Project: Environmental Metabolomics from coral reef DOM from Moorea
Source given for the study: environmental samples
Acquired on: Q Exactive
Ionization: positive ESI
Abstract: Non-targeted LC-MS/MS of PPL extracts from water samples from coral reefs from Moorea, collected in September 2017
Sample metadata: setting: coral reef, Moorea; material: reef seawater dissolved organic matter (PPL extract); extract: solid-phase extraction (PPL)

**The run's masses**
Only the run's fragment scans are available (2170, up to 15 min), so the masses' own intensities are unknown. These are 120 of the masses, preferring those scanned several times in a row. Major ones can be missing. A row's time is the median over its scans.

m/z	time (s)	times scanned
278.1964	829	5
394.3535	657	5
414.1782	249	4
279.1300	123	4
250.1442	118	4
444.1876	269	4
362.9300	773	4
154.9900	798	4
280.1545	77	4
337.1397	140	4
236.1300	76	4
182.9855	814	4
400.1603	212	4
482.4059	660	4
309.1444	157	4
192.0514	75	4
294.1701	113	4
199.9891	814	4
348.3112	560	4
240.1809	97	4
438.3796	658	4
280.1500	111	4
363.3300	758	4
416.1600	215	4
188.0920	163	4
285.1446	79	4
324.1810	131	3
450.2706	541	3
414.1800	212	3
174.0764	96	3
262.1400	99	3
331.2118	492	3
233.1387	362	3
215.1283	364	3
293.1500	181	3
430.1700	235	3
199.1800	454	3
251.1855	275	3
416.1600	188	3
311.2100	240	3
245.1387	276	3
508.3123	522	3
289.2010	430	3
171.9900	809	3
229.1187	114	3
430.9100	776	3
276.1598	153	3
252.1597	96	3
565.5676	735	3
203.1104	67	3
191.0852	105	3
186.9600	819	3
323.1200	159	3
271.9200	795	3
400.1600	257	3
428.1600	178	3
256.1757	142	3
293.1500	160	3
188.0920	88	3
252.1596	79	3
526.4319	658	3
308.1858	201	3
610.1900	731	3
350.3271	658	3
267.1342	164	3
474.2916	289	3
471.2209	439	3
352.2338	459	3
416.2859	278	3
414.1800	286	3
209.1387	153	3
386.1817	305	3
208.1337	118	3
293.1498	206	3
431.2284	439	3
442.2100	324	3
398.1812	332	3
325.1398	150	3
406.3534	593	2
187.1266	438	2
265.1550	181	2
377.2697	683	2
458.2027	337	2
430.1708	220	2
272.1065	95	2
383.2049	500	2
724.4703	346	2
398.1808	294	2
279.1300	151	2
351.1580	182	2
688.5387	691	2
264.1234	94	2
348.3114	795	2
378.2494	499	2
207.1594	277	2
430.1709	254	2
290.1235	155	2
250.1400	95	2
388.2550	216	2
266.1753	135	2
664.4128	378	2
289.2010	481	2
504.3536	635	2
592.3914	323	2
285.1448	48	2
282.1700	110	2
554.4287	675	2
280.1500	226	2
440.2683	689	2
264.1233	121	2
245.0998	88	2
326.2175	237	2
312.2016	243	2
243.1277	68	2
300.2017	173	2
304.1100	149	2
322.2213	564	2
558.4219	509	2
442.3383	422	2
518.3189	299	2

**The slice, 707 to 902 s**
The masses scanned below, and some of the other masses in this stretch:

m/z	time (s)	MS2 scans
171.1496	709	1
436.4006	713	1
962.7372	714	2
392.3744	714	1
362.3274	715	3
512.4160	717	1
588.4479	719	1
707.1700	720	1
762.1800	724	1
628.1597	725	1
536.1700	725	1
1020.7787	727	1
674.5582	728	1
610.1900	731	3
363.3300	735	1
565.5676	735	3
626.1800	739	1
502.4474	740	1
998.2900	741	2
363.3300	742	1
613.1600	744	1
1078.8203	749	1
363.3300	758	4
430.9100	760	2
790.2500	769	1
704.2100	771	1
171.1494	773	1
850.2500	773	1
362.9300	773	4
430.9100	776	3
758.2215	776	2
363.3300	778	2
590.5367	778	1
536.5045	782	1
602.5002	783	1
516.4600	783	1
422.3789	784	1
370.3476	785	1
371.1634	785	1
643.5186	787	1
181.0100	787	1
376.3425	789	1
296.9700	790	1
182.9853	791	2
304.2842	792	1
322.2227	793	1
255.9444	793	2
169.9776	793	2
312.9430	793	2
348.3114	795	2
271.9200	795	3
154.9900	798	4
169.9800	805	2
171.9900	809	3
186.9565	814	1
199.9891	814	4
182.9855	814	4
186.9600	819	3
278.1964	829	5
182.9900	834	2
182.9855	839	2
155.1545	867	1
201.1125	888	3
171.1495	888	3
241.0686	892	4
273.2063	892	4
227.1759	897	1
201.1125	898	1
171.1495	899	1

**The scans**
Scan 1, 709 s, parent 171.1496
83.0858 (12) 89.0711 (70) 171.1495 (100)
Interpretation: Ion C9H19N2O+, likely [M+H]+ of C9H18N2O; structure open.
Peak formulas, by exact mass: 83.0858: C6H11+ (C3H8N2O lost); 89.0711: C3H9N2O+ (C6H10 lost); 171.1495: C9H19N2O+ precursor

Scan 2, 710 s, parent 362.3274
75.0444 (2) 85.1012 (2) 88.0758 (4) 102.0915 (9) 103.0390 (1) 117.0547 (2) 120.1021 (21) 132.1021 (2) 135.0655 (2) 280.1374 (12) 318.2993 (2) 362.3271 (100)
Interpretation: Ion C20H44NO4+, likely [M]+ of C20H44NO4; structure open.
Chance of each structure for C20H44NO4 [M]+: CCCCCCCCCCCCOCC(O)C[N+](C)(CCO)CCO, p=42%; something else, p=58%
Peak formulas, by exact mass: 75.0444: C3H7O2+; 85.1012: C6H13+; 88.0758: C4H10NO+; 102.0915: C5H12NO+; 103.0390: C4H7O3+; 117.0547: C5H9O3+; 120.1021: C5H14NO2+; 132.1021: C6H14NO2+; 135.0655: C5H11O4+; 362.3271: C20H44NO4+ precursor

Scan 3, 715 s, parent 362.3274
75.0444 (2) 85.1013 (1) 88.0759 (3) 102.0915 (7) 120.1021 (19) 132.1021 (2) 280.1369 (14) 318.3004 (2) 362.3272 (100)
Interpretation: Ion C20H44NO4+, likely [M]+ of C20H44NO4; structure open. Likely class: Organonitrogen compounds.
Chance of each structure for C20H44NO4 [M]+: CCCCCCCCCCCCOCC(O)C[N+](C)(CCO)CCO, p=42%; something else, p=58%
Peak formulas, by exact mass: 75.0444: C3H7O2+; 85.1013: C6H13+; 88.0759: C4H10NO+; 102.0915: C5H12NO+; 120.1021: C5H14NO2+; 132.1021: C6H14NO2+; 318.3004: C18H40NO3+ (C2H4O lost); 362.3272: C20H44NO4+ precursor

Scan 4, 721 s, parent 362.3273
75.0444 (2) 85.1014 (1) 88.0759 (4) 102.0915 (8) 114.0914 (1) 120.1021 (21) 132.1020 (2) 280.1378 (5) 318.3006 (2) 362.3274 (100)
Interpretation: Composition C20H44NO4+; not identified further.
Peak formulas, by exact mass: 75.0444: C3H7O2+; 85.1014: C6H13+; 88.0759: C4H10NO+; 102.0915: C5H12NO+; 120.1021: C5H14NO2+; 132.1020: C6H14NO2+; 318.3006: C18H40NO3+ (C2H4O lost); 362.3274: C20H44NO4+ precursor

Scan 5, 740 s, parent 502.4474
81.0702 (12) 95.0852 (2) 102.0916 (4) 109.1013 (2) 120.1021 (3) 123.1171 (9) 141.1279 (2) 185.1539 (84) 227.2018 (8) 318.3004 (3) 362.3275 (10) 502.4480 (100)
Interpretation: Formula only (level 4): C29H56O5, [M+NH4]+.
Peak formulas, by exact mass: 81.0702: C6H9+; 123.1171: C9H15+; 185.1539: C11H21O2+; 227.2018: C14H27O2+; 362.3275: C20H44NO4+; 502.4480: C29H60NO5+ precursor

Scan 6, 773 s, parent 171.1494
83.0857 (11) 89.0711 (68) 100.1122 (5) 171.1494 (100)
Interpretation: Ion C9H19N2O+, likely [M+H]+ of C9H18N2O; structure open.
Chance of each structure for C9H18N2O [M+H]+: 2-amino-N-cyclohexylpropanamide, CC(N)C(=O)NC1CCCCC1, p=8%; 2-(methylamino)-N-(1-methylcyclopentyl)acetamide, CNCC(=O)NC1(C)CCCC1, p=4%; 1-Cyclohexyl-3-ethylurea, CCNC(=O)NC1CCCCC1, p=4%; something else, p=84%
Peak formulas, by exact mass: 83.0857: C6H11+ (C3H8N2O lost); 89.0711: C3H9N2O+ (C6H10 lost); 100.1122: C6H14N+ (C3H5NO lost); 171.1494: C9H19N2O+ precursor

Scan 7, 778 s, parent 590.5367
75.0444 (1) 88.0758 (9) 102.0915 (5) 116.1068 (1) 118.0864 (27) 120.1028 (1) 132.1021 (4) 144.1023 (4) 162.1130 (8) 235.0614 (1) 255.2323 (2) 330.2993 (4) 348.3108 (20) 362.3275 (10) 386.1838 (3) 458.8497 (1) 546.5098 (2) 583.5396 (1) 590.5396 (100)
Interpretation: Tentative formulas, best first: C34H72NO6+ 0.84. If C34H72NO6+: assigned product ions: 546.5098 C32H68NO5+, 362.3275 C20H44NO4+, 348.3108 C19H42NO4+, 255.2323 C16H31O2+, 162.1130 C7H16NO3+, 75.0444 C3H7O2+.

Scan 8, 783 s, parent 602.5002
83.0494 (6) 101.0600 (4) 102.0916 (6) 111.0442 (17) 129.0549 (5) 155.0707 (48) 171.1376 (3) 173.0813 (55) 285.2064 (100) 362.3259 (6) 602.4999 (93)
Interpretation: The ion is best explained as C34H68NO7+.
Peak formulas, by exact mass: 83.0494: C5H7O+; 111.0442: C6H7O2+; 129.0549: C6H9O3+; 155.0707: C8H11O3+; 173.0813: C8H13O4+; 285.2064: C16H29O4+; 362.3259: C20H44NO4+; 602.4999: C34H68NO7+ precursor

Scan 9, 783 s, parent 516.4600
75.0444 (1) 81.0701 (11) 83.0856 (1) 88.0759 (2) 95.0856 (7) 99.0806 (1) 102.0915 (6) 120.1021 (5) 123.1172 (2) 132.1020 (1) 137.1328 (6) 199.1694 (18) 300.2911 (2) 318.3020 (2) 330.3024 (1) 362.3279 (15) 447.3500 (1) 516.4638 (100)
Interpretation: Fragments with one fitting formula: 137.1328 C10H17+, 123.1172 C9H15+, 120.1021 C5H14NO2+, 102.0915 C5H12NO+, 95.0856 C7H11+, 88.0759 C4H10NO+, 81.0701 C6H9+.

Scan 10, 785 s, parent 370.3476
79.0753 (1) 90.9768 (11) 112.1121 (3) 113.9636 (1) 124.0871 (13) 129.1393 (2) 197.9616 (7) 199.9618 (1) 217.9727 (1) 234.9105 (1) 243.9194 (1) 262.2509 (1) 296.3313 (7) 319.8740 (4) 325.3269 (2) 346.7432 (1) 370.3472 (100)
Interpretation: Losses from the precursor: CH3NO to 325.3269. Fragments with one fitting formula: 129.1393 C7H17N2+, 124.0871 C6H10N3+, 112.1121 C7H14N+.

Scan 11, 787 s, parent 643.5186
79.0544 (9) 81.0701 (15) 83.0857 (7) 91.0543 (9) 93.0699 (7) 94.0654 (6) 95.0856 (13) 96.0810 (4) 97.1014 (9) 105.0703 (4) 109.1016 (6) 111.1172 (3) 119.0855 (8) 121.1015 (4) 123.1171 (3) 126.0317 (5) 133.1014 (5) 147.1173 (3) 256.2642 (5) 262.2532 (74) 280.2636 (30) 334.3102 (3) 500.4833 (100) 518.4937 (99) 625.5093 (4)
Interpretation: Ion C36H72N2O5P+, likely [M+H]+ of C36H71N2O5P; structure open.
Chance of each structure for C36H71N2O5P [M+H]+: CCCCCCCCCC=CCCC=CC(O)C(COP(=O)(O)CCN)NC(=O)CCCCCCCCCCCCCCC, p=34%; something else, p=66%
Peak formulas, by exact mass: 79.0544: C6H7+; 81.0701: C6H9+; 83.0857: C6H11+; 91.0543: C7H7+; 93.0699: C7H9+; 94.0654: C6H8N+; 95.0856: C7H11+; 97.1014: C7H13+; 105.0703: C8H9+; 109.1016: C8H13+; 119.0855: C9H11+; 126.0317: C2H9NO3P+; 133.1014: C10H13+; 256.2642: C16H34NO+; 262.2532: C18H32N+; 280.2636: C18H34NO+; 500.4833: C34H62NO+; 518.4937: C34H64NO2+; 625.5093: C36H70N2O4P+ (H2O lost)

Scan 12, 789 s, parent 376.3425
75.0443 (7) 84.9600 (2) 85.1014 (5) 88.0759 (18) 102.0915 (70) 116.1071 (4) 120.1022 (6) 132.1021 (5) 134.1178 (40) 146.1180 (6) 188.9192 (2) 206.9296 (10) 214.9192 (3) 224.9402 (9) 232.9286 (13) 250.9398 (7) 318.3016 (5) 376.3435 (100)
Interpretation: Ion C21H46NO4+, likely [M]+ of C21H46NO4; structure open.
Chance of each structure for C21H46NO4 [M]+: CCCCCCCCCCCCOCC(O)C[N+](C)(CCO)CCCO (in silico), p=15%; CCCCCCCCCCCCOCC(O)C[N+](CC)(CCO)CCO, p=4%; something else, p=81%
Peak formulas, by exact mass: 75.0443: C3H7O2+; 85.1014: C6H13+; 88.0759: C4H10NO+; 102.0915: C5H12NO+; 116.1071: C6H14NO+; 120.1022: C5H14NO2+; 132.1021: C6H14NO2+; 134.1178: C6H16NO2+; 146.1180: C7H16NO2+; 318.3016: C18H40NO3+ (C3H6O lost); 376.3435: C21H46NO4+ precursor

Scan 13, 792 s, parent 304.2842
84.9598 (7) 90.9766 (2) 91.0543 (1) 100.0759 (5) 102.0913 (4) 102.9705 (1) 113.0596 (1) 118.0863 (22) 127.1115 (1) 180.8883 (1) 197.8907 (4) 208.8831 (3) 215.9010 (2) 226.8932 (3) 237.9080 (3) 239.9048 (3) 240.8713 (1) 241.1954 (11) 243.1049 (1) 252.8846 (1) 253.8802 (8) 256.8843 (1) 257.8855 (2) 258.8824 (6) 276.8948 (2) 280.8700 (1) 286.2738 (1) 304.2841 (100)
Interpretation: Fragments with one fitting formula: 118.0863 C5H12NO2+, 102.0913 C5H12NO+, 100.0759 C5H10NO+.

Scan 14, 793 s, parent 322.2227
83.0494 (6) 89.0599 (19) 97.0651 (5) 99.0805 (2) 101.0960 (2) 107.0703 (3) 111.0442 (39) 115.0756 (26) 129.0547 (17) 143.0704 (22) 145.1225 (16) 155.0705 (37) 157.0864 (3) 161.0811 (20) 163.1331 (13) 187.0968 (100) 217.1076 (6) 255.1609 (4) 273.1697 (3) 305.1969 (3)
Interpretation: Composition C15H32NO6+; not identified further.
Peak formulas, by exact mass: 83.0494: C5H7O+; 89.0599: C4H9O2+; 97.0651: C6H9O+; 111.0442: C6H7O2+; 115.0756: C6H11O2+; 129.0547: C6H9O3+; 143.0704: C7H11O3+; 145.1225: C8H17O2+; 155.0705: C8H11O3+; 161.0811: C7H13O4+; 163.1331: C8H19O3+

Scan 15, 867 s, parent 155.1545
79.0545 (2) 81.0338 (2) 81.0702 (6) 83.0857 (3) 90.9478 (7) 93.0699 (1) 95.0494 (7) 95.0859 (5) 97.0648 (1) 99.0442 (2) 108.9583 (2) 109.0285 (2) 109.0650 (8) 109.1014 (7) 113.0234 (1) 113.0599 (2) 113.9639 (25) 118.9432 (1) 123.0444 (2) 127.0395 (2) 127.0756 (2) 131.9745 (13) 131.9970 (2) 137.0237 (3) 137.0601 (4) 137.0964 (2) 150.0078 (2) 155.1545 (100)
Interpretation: Fragments with one fitting formula: 109.1014 C8H13+, 95.0859 C7H11+, 83.0857 C6H11+, 81.0702 C6H9+.

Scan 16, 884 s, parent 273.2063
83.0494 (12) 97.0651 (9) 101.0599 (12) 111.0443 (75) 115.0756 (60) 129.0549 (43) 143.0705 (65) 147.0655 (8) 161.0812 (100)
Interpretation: Ion C15H29O4+, likely [M+H]+ of C15H28O4; structure open.
Peak formulas, by exact mass: 83.0494: C5H7O+; 97.0651: C6H9O+; 101.0599: C5H9O2+; 111.0443: C6H7O2+; 115.0756: C6H11O2+; 129.0549: C6H9O3+; 143.0705: C7H11O3+; 147.0655: C6H11O4+; 161.0812: C7H13O4+

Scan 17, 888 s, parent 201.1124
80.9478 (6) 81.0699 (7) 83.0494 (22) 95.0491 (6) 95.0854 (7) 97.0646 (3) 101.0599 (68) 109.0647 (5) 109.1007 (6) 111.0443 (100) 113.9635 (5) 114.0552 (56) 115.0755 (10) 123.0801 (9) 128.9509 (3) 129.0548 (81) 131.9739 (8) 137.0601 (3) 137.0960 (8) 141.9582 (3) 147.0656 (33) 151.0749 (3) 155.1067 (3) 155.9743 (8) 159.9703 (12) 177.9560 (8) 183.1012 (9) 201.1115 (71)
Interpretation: Composition C10H17O4+; not identified further.
Peak formulas, by exact mass: 81.0699: C6H9+; 83.0494: C5H7O+; 95.0491: C6H7O+; 95.0854: C7H11+; 101.0599: C5H9O2+; 109.0647: C7H9O+ (C3H8O3 lost); 109.1007: C8H13+ (C2H4O4 lost); 111.0443: C6H7O2+ (C4H10O2 lost); 115.0755: C6H11O2+ (C4H6O2 lost); 123.0801: C8H11O+ (C2H6O3 lost); 129.0548: C6H9O3+ (C4H8O lost); 137.0960: C9H13O+ (CH2O2 + H2O lost); 147.0656: C6H11O4+ (C4H6 lost); 183.1012: C10H15O3+ (H2O lost); 201.1115: C10H17O4+ precursor

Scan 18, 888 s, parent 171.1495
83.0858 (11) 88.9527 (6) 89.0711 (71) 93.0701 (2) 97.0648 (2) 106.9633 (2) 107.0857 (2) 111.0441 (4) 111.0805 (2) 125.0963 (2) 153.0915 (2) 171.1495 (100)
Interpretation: Ion C9H19N2O+, likely [M+H]+ of C9H18N2O; structure open.
Peak formulas, by exact mass: 83.0858: C6H11+ (C3H8N2O lost); 89.0711: C3H9N2O+ (C6H10 lost); 171.1495: C9H19N2O+ precursor

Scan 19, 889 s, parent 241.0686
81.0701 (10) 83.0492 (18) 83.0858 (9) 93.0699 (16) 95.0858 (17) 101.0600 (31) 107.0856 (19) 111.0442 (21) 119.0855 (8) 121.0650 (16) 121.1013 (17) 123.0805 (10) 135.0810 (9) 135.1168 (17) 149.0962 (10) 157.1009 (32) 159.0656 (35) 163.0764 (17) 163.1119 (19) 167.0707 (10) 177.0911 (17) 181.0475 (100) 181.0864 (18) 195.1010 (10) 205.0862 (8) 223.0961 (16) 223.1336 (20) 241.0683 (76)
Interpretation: Ion C9H14NaO6+, likely [M+Na]+ of C9H14O6; structure open.
Peak formulas, by exact mass: 81.0701: C6H9+; 83.0492: C5H7O+; 83.0858: C6H11+; 93.0699: C7H9+; 95.0858: C7H11+; 101.0600: C5H9O2+; 111.0442: C6H7O2+; 121.0650: C8H9O+; 123.0805: C8H11O+; 159.0656: C7H11O4+ (C2H3NaO2 lost); 167.0707: C9H11O3+; 181.0475: C7H10NaO4+ (C2H4O2 lost); 241.0683: C9H14NaO6+ precursor

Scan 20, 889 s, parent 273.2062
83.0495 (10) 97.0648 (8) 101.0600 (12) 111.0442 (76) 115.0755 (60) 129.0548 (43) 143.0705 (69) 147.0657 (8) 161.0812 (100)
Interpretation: Ion C15H29O4+, likely [M+H]+ of C15H28O4; structure open.
Peak formulas, by exact mass: 83.0495: C5H7O+; 97.0648: C6H9O+; 101.0600: C5H9O2+; 111.0442: C6H7O2+; 115.0755: C6H11O2+; 129.0548: C6H9O3+; 143.0705: C7H11O3+; 147.0657: C6H11O4+; 161.0812: C7H13O4+

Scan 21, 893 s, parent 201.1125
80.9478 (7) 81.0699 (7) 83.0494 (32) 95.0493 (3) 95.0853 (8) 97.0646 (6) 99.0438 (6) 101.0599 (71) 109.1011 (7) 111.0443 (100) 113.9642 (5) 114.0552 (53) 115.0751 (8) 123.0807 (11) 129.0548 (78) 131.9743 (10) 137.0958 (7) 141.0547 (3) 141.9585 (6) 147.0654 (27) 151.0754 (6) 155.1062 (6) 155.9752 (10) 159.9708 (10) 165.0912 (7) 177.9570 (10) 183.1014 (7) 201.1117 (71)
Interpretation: Composition C10H17O4+; not identified further.
Peak formulas, by exact mass: 81.0699: C6H9+; 83.0494: C5H7O+; 95.0853: C7H11+; 97.0646: C6H9O+; 99.0438: C5H7O2+; 101.0599: C5H9O2+; 109.1011: C8H13+ (C2H4O4 lost); 111.0443: C6H7O2+ (C4H10O2 lost); 115.0751: C6H11O2+ (C4H6O2 lost); 123.0807: C8H11O+ (C2H6O3 lost); 129.0548: C6H9O3+ (C4H8O lost); 137.0958: C9H13O+ (CH2O2 + H2O lost); 147.0654: C6H11O4+ (C4H6 lost); 151.0754: C9H11O2+; 155.1062: C9H15O2+ (CH2O2 lost); 165.0912: C10H13O2+ (2 H2O lost); 183.1014: C10H15O3+ (H2O lost); 201.1117: C10H17O4+ precursor

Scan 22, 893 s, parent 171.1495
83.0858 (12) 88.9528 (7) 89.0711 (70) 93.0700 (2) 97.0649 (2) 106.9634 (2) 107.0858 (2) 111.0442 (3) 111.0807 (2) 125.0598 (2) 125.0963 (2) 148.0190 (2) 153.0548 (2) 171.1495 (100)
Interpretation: Ion C9H19N2O+, likely [M+H]+ of C9H18N2O; structure open.
Peak formulas, by exact mass: 83.0858: C6H11+ (C3H8N2O lost); 89.0711: C3H9N2O+ (C6H10 lost); 171.1495: C9H19N2O+ precursor

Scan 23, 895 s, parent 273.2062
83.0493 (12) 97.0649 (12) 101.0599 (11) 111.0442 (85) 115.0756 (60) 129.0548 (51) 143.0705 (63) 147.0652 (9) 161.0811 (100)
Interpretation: Ion C15H29O4+, likely [M+H]+ of C15H28O4; structure open. Likely class: Fatty Acyls.
Peak formulas, by exact mass: 83.0493: C5H7O+; 97.0649: C6H9O+; 101.0599: C5H9O2+; 111.0442: C6H7O2+; 115.0756: C6H11O2+; 129.0548: C6H9O3+; 143.0705: C7H11O3+; 147.0652: C6H11O4+; 161.0811: C7H13O4+

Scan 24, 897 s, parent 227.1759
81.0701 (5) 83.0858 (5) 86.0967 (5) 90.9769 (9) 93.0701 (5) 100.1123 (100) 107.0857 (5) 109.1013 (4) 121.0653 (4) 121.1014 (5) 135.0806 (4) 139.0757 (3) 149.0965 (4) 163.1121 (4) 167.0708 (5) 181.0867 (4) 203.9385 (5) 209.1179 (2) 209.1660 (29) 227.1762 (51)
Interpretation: Ion C12H23N2O2+, likely [M+H]+ of C12H22N2O2; structure open.
Chance of each structure for C12H22N2O2 [M+H]+: 1,8-diazacyclotetradecane-2,7-dione, O=C1CCCCC(=O)NCCCCCCN1, p=36%; something else, p=64%
Peak formulas, by exact mass: 81.0701: C6H9+; 83.0858: C6H11+; 86.0967: C5H12N+; 93.0701: C7H9+; 100.1123: C6H14N+; 107.0857: C8H11+; 121.1014: C9H13+; 149.0965: C10H13O+; 209.1660: C12H21N2O+ (H2O lost); 227.1762: C12H23N2O2+ precursor

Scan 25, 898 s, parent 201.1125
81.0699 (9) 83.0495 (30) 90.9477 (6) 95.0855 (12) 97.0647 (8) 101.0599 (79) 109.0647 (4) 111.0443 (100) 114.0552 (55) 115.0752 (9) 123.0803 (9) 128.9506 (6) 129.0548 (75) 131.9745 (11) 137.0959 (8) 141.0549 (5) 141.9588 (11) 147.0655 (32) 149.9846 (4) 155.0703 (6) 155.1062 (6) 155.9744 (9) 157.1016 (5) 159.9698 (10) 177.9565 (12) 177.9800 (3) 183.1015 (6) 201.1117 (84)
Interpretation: Composition C10H17O4+; not identified further.
Peak formulas, by exact mass: 81.0699: C6H9+; 83.0495: C5H7O+; 95.0855: C7H11+; 97.0647: C6H9O+; 101.0599: C5H9O2+; 111.0443: C6H7O2+ (C4H10O2 lost); 115.0752: C6H11O2+ (C4H6O2 lost); 123.0803: C8H11O+ (C2H6O3 lost); 129.0548: C6H9O3+ (C4H8O lost); 137.0959: C9H13O+ (CH2O2 + H2O lost); 141.0549: C7H9O3+ (C3H8O lost); 147.0655: C6H11O4+ (C4H6 lost); 155.0703: C8H11O3+ (C2H6O lost); 155.1062: C9H15O2+ (CH2O2 lost); 183.1015: C10H15O3+ (H2O lost); 201.1117: C10H17O4+ precursor

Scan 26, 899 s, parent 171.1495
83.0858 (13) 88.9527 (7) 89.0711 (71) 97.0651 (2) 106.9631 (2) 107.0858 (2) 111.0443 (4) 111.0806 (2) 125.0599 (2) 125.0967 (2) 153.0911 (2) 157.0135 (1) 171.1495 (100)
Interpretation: Ion C9H19N2O+, likely [M+H]+ of C9H18N2O; structure open.
Peak formulas, by exact mass: 83.0858: C6H11+ (C3H8N2O lost); 89.0711: C3H9N2O+ (C6H10 lost); 171.1495: C9H19N2O+ precursor

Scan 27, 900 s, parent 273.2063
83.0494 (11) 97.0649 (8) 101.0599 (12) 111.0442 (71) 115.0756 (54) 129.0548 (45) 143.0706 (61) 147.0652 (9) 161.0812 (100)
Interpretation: Ion C15H29O4+, likely [M+H]+ of C15H28O4; structure open.
Peak formulas, by exact mass: 83.0494: C5H7O+; 97.0649: C6H9O+; 101.0599: C5H9O2+; 111.0442: C6H7O2+; 115.0756: C6H11O2+; 129.0548: C6H9O3+; 143.0706: C7H11O3+; 147.0652: C6H11O4+; 161.0812: C7H13O4+

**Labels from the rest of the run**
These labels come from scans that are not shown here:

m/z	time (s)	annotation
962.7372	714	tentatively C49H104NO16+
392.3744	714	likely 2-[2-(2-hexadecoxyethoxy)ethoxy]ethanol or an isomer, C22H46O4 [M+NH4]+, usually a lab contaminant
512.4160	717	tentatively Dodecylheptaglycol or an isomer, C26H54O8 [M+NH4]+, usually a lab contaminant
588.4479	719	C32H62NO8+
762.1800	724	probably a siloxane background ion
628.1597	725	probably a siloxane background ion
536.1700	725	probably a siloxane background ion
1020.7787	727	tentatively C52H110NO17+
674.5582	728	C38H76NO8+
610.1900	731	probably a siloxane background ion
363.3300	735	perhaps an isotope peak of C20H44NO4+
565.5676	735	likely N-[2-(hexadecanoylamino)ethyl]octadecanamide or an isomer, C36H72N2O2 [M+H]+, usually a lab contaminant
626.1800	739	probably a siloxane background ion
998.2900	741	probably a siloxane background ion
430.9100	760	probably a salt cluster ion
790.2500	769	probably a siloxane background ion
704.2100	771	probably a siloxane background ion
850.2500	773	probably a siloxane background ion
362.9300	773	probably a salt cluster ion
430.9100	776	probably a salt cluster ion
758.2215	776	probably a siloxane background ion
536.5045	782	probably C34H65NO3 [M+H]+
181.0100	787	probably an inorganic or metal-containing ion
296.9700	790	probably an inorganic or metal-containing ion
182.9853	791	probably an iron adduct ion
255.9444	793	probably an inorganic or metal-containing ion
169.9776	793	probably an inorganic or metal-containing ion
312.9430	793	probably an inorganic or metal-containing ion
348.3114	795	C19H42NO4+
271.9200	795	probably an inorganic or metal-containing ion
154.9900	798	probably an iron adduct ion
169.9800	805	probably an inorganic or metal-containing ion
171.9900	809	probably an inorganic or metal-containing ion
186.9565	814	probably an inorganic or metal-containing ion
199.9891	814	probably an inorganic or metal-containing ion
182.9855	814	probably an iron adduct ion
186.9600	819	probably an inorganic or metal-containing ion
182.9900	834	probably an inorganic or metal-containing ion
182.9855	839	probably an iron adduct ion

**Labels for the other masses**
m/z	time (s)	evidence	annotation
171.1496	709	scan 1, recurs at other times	probably C9H18N2O [M+H]+ (perhaps background, or a peak's tail)
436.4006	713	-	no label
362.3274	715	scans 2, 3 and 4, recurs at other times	probably C20H44NO4 [M]+ (perhaps background, or a peak's tail)
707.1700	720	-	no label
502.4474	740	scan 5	probably C29H56O5 [M+NH4]+
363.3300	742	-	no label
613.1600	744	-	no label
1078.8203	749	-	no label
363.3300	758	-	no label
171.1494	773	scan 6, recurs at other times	probably C9H18N2O [M+H]+ (perhaps background, or a peak's tail)
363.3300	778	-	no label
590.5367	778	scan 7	no label
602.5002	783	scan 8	C34H68NO7+
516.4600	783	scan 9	no label
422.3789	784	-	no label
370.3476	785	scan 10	no label
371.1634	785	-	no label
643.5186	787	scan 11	probably C36H71N2O5P [M+H]+
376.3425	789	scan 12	probably C21H46NO4 [M]+
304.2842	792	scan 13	no label
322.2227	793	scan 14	C15H32NO6+
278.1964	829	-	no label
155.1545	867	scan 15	no label
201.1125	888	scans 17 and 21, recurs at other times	C10H17O4+ (perhaps background, or a peak's tail)
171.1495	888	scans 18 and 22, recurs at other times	probably C9H18N2O [M+H]+ (perhaps background, or a peak's tail)
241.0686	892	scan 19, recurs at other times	probably C9H14O6 [M+Na]+ (perhaps background, or a peak's tail)
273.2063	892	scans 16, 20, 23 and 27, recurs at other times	probably C15H28O4 [M+H]+ (perhaps background, or a peak's tail)
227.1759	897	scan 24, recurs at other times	probably C12H22N2O2 [M+H]+ (perhaps background, or a peak's tail)
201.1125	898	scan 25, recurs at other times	C10H17O4+ (perhaps background, or a peak's tail)
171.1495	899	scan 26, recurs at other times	probably C9H18N2O [M+H]+ (perhaps background, or a peak's tail)